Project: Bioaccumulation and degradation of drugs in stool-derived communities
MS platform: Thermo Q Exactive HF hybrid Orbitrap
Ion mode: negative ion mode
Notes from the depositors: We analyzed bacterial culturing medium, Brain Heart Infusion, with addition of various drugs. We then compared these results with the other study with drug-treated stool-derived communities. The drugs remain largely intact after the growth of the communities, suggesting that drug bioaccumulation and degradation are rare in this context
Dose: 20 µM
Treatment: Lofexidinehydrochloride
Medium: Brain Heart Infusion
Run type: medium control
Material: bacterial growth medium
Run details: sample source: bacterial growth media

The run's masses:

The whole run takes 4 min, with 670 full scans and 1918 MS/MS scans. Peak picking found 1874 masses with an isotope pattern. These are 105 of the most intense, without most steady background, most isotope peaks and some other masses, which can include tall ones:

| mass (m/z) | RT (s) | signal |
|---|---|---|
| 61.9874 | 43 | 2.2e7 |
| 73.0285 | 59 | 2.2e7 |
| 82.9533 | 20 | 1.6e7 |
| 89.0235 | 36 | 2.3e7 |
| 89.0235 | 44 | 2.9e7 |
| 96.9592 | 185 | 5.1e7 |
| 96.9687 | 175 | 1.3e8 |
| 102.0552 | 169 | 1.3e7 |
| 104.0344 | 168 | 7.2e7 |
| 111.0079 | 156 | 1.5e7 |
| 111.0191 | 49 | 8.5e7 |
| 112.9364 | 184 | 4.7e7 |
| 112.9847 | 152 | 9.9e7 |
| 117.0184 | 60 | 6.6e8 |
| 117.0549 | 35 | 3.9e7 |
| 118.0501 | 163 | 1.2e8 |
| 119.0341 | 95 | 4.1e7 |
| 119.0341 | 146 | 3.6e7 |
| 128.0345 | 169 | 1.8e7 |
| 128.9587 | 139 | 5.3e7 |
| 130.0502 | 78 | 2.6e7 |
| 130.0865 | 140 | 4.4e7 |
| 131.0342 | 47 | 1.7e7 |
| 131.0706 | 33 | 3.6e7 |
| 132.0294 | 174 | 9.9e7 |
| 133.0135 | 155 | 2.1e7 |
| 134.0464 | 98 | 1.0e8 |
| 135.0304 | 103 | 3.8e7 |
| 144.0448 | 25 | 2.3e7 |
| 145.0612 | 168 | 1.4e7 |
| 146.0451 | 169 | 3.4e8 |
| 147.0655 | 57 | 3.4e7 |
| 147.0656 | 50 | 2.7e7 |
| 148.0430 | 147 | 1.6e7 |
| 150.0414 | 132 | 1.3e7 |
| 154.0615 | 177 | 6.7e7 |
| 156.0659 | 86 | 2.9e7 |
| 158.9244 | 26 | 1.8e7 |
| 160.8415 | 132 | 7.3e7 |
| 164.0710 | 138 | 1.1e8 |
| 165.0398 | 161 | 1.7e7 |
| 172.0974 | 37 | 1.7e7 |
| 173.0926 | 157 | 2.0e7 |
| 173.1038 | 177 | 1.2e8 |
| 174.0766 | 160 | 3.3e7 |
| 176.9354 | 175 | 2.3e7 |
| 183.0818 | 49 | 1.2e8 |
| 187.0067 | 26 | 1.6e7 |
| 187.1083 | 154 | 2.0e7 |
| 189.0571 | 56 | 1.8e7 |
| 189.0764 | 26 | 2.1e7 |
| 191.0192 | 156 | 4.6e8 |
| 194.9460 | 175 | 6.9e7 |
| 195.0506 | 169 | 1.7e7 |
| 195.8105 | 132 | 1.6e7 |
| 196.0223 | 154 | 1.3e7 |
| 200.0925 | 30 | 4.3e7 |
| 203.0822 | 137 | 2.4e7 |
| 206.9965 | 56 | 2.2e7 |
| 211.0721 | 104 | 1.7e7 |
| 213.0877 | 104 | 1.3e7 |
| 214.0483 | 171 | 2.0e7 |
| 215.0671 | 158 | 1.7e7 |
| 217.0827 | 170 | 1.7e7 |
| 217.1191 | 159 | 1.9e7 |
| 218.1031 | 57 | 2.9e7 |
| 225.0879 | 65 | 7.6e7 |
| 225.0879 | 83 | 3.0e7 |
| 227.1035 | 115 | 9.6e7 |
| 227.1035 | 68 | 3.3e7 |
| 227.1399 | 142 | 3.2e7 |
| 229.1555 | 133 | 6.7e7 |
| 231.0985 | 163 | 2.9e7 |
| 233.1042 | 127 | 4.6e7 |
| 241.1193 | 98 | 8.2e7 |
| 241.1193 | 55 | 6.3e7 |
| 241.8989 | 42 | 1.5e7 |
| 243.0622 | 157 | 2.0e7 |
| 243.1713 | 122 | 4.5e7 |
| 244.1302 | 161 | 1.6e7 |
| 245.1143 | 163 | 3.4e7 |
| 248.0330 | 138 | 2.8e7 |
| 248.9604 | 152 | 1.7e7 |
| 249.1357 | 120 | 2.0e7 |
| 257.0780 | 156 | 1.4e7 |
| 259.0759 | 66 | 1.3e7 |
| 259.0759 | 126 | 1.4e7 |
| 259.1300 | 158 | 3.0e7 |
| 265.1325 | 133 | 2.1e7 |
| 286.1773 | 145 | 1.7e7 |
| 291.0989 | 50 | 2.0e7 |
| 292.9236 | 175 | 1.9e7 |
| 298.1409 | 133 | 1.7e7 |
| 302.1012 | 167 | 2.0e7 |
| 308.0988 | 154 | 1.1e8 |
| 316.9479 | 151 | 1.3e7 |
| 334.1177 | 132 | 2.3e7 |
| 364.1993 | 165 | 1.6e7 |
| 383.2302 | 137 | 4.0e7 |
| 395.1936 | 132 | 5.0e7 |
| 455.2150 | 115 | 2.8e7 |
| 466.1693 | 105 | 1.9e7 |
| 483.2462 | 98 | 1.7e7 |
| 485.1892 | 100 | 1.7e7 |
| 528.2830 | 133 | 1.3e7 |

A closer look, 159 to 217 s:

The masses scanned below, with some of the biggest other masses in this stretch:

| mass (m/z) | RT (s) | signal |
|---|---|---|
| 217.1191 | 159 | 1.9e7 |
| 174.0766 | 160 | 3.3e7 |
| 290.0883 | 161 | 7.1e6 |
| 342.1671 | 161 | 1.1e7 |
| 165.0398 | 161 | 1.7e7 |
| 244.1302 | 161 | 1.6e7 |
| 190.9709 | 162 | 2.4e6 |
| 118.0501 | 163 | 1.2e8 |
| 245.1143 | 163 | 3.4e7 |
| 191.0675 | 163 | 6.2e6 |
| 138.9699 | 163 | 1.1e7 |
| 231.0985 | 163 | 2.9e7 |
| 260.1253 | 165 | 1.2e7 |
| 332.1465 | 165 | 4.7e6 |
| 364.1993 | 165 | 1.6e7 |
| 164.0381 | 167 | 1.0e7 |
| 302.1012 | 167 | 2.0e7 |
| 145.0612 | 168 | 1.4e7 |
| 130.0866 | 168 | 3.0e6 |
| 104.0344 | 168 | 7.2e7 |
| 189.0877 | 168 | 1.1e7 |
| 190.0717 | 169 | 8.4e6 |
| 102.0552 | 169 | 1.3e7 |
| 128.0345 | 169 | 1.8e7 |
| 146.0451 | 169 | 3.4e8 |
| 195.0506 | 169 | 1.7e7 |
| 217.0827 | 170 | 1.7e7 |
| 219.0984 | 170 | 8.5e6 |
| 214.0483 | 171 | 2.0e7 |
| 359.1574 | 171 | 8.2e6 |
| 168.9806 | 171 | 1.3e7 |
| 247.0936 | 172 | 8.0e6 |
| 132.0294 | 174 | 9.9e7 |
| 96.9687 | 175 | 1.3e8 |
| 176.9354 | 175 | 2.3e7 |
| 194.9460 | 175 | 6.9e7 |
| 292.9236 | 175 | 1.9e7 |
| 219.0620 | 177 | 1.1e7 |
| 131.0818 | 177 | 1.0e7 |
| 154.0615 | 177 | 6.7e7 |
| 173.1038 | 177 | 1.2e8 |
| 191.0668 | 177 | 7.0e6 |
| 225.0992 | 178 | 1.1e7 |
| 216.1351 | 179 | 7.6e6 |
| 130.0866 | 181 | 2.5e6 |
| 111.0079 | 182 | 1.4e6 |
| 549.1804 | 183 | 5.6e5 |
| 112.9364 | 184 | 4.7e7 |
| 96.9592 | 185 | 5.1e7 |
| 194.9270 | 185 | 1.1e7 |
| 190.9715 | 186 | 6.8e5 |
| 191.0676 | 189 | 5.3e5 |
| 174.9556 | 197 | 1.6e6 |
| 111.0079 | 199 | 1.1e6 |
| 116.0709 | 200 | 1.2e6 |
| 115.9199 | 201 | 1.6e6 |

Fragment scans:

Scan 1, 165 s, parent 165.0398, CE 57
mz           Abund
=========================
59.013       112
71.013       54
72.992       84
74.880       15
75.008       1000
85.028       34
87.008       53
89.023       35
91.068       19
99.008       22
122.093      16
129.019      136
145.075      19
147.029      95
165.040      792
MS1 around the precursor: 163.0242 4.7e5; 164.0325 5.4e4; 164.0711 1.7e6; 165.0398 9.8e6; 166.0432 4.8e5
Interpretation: Likely Xylonic acid, O=C(O)C(O)C(O)C(O)CO (C5H10O6, [M-H]-). Likely class: Organooxygen compounds.
Peak formulas, by exact mass:
- m/z 165.040 C5H9O6- (precursor)
- m/z 147.029 C5H7O5- (H2O lost)
- m/z 129.019 C5H5O4- (2 H2O lost)
- m/z 87.008 C3H3O3- (C2H6O3 lost)
- m/z 75.008 C2H3O3- (C3H6O3 lost)
- m/z 72.992 C2HO3- (C3H8O3 lost)
- m/z 71.013 C3H3O2- (C2H6O4 lost)
- m/z 59.013 C2H3O2- acetate or sugar cross-ring ion
Possible structures for C5H10O6 [M-H]- (probability):
- Xylonic acid, O=C(O)C(O)C(O)C(O)CO 78%
- other 22%

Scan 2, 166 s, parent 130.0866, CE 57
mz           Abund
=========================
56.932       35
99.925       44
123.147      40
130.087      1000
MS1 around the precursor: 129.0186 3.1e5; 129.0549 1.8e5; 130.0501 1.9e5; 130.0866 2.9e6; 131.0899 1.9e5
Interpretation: Best ion formula, uncertain: C6H12NO2-.

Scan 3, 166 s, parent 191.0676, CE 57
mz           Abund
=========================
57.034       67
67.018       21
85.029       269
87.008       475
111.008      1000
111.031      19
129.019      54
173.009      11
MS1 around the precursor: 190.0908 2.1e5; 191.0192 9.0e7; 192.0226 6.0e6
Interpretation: Best ion formula, uncertain: C6H11N2O5-. The spectrum may be mixed.
Peak formulas, by exact mass:
- m/z 129.019 C5H5O4- (CH6N2O lost)
- m/z 111.008 C5H3O3-
- m/z 87.008 C3H3O3-
- m/z 85.029 C4H5O2-
- m/z 57.034 C3H5O-

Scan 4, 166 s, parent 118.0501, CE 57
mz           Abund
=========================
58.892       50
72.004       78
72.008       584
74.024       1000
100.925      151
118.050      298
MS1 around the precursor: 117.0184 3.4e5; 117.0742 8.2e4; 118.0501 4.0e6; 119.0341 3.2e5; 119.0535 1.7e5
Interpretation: Best ion formula, uncertain: C4H8NO3-.
Peak formulas, by exact mass:
- m/z 118.050 C4H8NO3- (precursor)
- m/z 74.024 C2H4NO2- (C2H4O lost)
- m/z 72.008 C2H2NO2- (C2H6O lost)
Possible structures for C4H9NO3 [M-H]- (probability):
- threonine, CC(O)C(N)C(=O)O 11%
- 2,3-dihydroxybutanamide, CC(O)C(O)C(N)=O 6%
- other 83%

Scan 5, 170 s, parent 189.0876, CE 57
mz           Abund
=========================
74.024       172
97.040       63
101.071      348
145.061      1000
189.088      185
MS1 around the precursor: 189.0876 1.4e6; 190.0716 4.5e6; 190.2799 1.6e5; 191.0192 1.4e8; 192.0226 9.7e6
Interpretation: [M-H]- of C7H14N2O4; a weak lead is alanyl-threonine, CC(N)C(=O)NC(C(=O)O)C(C)O or something close to it. Likely class: Carboxylic acids and derivatives.
Peak formulas, by exact mass:
- m/z 189.088 C7H13N2O4- (precursor)
- m/z 145.061 C5H9N2O3- (C2H4O lost)
- m/z 101.071 C4H9N2O- (C3H4O3 lost)
- m/z 97.040 C4H5N2O- (C3H8O3 lost)
- m/z 74.024 C2H4NO2-

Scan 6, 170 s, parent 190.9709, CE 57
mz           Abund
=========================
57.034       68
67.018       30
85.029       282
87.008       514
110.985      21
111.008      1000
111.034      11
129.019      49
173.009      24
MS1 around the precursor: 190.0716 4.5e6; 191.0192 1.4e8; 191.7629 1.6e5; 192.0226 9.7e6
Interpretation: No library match. No confident formula. The spectrum may be mixed.

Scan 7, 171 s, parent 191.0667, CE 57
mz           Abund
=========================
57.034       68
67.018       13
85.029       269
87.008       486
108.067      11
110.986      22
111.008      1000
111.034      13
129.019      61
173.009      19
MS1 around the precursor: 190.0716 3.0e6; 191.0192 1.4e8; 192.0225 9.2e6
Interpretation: Best ion formula, uncertain: C6H11N2O5-. The spectrum may be mixed.
Peak formulas, by exact mass:
- m/z 129.019 C5H5O4- (CH6N2O lost)
- m/z 111.008 C5H3O3-
- m/z 87.008 C3H3O3-
- m/z 85.029 C4H5O2-
- m/z 57.034 C3H5O-

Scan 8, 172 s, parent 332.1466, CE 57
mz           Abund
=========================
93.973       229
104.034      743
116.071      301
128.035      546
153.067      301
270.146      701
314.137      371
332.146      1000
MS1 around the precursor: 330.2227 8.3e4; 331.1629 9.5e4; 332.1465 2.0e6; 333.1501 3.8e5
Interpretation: Likely Val-Glu-Ser, CC(C)C(N)C(=O)NC(CCC(=O)O)C(=O)NC(CO)C(=O)O or a close isomer (C13H23N3O7, [M-H]-).
Peak formulas, by exact mass:
- m/z 332.146 C13H22N3O7- (precursor)
- m/z 314.137 C13H20N3O6- (H2O lost)
- m/z 270.146 C12H20N3O4- (CH2O3 lost)
- m/z 153.067 C7H9N2O2-
- m/z 128.035 C5H6NO3-
- m/z 116.071 C5H10NO2-
- m/z 104.034 C3H6NO3-

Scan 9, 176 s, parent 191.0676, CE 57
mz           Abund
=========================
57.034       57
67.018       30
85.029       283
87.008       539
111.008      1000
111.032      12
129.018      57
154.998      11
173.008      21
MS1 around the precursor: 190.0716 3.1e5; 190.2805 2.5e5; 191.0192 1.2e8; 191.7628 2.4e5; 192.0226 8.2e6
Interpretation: Best ion formula, uncertain: C6H11N2O5-. The spectrum may be mixed.
Peak formulas, by exact mass:
- m/z 129.018 C5H5O4- (CH6N2O lost)
- m/z 111.008 C5H3O3-
- m/z 87.008 C3H3O3-
- m/z 85.029 C4H5O2-
- m/z 57.034 C3H5O-

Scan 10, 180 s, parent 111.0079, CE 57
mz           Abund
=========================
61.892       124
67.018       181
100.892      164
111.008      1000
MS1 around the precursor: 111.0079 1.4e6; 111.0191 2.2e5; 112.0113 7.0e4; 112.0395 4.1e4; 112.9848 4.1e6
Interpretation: Ion C5H3O3-, likely [M-H]- of C5H4O3; structure open.

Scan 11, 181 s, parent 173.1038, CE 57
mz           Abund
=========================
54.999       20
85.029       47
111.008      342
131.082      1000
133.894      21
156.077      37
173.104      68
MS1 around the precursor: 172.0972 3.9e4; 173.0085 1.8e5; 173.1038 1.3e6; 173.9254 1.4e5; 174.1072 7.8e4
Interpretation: [M-H]- of C6H14N4O2; best candidate, uncertain: Arginine, NC(N)=NCCCC(N)C(=O)O. Likely class: Carboxylic acids and derivatives.
Peak formulas, by exact mass:
- m/z 173.104 C6H13N4O2- (precursor)
- m/z 131.082 C5H11N2O2- (CH2N2 lost)
- m/z 85.029 C4H5O2- (C2H8N4 lost)
Possible structures for C6H14N4O2 [M-H]- (probability):
- Arginine, NC(N)=NCCCC(N)C(=O)O 66%
- other 34%

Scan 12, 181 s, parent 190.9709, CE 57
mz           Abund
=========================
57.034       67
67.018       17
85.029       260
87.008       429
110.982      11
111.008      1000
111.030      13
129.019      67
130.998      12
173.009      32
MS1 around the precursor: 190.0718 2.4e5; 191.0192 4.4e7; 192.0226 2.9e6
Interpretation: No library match. No confident formula. The spectrum may be mixed.

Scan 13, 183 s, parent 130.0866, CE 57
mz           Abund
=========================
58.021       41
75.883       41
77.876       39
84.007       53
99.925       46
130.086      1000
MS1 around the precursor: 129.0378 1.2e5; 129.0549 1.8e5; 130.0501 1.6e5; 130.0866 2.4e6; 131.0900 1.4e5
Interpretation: Best ion formula, uncertain: C6H12NO2-.

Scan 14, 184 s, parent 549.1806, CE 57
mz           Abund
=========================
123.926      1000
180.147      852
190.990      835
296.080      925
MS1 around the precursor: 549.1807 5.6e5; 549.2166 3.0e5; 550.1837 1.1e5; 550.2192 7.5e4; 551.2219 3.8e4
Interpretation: Best ion formula, uncertain: C28H29N4O6S-. Much of the strong signal is not assigned to this ion.

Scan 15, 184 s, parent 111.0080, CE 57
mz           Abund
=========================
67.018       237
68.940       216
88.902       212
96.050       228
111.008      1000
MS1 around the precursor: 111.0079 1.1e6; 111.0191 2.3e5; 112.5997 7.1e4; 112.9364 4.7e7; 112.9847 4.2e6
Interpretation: Ion C5H3O3-, likely [M-H]- of C5H4O3; structure open.

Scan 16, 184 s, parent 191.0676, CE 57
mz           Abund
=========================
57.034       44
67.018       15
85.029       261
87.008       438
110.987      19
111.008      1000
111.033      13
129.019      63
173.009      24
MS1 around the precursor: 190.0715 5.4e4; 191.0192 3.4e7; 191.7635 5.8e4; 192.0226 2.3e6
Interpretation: Best ion formula, uncertain: C6H11N2O5-. The spectrum may be mixed.
Peak formulas, by exact mass:
- m/z 129.019 C5H5O4- (CH6N2O lost)
- m/z 111.008 C5H3O3-
- m/z 87.008 C3H3O3-
- m/z 85.029 C4H5O2-
- m/z 57.034 C3H5O-

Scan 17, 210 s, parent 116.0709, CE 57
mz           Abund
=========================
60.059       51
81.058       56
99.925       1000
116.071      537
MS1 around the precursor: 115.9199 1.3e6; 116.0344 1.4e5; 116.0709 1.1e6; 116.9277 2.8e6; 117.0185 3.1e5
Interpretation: Best ion formula, uncertain: C5H10NO2-. The spectrum may be mixed.

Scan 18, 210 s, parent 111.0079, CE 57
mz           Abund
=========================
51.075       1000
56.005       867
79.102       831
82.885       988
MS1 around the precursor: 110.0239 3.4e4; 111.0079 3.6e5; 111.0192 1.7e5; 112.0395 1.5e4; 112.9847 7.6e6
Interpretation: Best ion formula, uncertain: C5H3O3-. This scan alone may not settle the call. Much of the strong signal is not assigned to this ion.

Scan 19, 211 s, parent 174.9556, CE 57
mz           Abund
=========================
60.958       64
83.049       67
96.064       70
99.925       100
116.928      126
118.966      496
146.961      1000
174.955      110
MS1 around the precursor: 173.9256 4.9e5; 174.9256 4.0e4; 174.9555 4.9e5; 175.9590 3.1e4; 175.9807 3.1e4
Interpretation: Reads as calcium adduct ion (CaC3H3O6-).

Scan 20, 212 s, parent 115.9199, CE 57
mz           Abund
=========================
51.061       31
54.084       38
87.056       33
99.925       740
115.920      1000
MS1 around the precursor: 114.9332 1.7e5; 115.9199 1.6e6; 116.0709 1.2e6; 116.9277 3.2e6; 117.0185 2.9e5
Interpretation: Reads as inorganic or metal-containing ion.

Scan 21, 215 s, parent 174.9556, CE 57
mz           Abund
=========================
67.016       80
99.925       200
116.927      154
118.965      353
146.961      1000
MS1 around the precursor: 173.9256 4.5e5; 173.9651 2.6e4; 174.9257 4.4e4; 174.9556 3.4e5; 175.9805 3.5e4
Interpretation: Reads as inorganic or metal-containing ion.

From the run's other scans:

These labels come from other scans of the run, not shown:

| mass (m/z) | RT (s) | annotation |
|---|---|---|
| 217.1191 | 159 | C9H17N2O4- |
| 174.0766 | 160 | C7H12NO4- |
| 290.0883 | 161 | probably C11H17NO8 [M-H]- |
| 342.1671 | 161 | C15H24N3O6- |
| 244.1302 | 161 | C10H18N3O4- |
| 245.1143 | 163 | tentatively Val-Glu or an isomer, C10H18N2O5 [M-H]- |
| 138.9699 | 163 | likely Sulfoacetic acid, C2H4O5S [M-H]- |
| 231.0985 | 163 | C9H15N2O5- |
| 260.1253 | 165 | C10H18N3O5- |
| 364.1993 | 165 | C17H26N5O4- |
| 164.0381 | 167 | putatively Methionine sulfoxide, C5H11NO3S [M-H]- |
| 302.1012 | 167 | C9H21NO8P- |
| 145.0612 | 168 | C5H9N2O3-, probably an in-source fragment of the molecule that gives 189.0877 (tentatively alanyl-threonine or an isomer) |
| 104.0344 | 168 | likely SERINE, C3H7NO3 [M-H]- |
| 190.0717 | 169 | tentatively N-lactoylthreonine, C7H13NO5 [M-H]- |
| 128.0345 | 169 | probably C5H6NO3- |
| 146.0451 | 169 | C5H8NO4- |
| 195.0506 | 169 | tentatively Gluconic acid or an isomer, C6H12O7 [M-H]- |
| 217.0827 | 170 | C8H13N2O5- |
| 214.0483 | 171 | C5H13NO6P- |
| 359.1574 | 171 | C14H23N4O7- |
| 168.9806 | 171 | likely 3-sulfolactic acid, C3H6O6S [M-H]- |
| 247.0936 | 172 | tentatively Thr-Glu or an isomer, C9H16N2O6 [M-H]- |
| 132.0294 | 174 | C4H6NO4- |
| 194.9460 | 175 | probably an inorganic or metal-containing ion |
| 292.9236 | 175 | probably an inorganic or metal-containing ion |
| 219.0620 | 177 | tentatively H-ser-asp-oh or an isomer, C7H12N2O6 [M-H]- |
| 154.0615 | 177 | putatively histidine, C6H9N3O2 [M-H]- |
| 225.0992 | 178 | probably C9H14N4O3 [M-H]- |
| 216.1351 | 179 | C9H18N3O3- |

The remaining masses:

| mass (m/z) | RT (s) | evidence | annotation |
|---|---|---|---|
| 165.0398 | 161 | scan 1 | likely Xylonic acid, C5H10O6 [M-H]- |
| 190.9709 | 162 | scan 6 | unknown |
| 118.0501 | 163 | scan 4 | tentatively C4H8NO3- |
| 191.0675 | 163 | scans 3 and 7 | tentatively C6H11N2O5- (the spectrum may be mixed) |
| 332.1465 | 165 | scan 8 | likely Val-Glu-Ser or an isomer, C13H23N3O7 [M-H]- |
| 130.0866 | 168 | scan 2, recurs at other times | tentatively C6H12NO2- (perhaps background, or a peak's tail) |
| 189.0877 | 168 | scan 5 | tentatively alanyl-threonine or an isomer, C7H14N2O4 [M-H]- |
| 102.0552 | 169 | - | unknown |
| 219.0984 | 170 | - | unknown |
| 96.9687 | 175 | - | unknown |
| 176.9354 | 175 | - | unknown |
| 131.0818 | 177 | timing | probably an in-source fragment of the molecule that gives 173.1038 (tentatively Arginine) |
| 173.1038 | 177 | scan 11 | tentatively Arginine, C6H14N4O2 [M-H]- |
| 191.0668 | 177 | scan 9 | tentatively C6H11N2O5- (the spectrum may be mixed) |
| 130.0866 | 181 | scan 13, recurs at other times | tentatively C6H12NO2- (perhaps background, or a peak's tail) |
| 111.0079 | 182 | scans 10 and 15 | probably C5H4O3 [M-H]- |
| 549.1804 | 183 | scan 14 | tentatively C28H29N4O6S- (the spectrum may be mixed) |
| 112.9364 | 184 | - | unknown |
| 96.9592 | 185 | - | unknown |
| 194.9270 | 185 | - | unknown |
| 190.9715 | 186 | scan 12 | unknown |
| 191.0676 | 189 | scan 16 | tentatively C6H11N2O5- (the spectrum may be mixed) |
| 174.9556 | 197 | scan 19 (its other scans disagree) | probably a calcium adduct ion |
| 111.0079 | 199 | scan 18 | tentatively C5H3O3- (the spectrum may be mixed) |
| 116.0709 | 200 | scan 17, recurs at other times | tentatively C5H10NO2- (the spectrum may be mixed) (perhaps background, or a peak's tail) |
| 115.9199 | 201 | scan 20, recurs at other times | probably an inorganic or metal-containing ion (perhaps background, or a peak's tail) |

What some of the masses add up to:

- At 168 s, 2 masses probably come from one molecule, tentatively alanyl-threonine or an isomer (C7H14N2O4): 189.0877 [M-H]- and 145.0612 fragment.
- At 177 s, 2 masses probably come from one molecule, tentatively Arginine (C6H14N4O2): 173.1038 [M-H]- and 131.0818 fragment.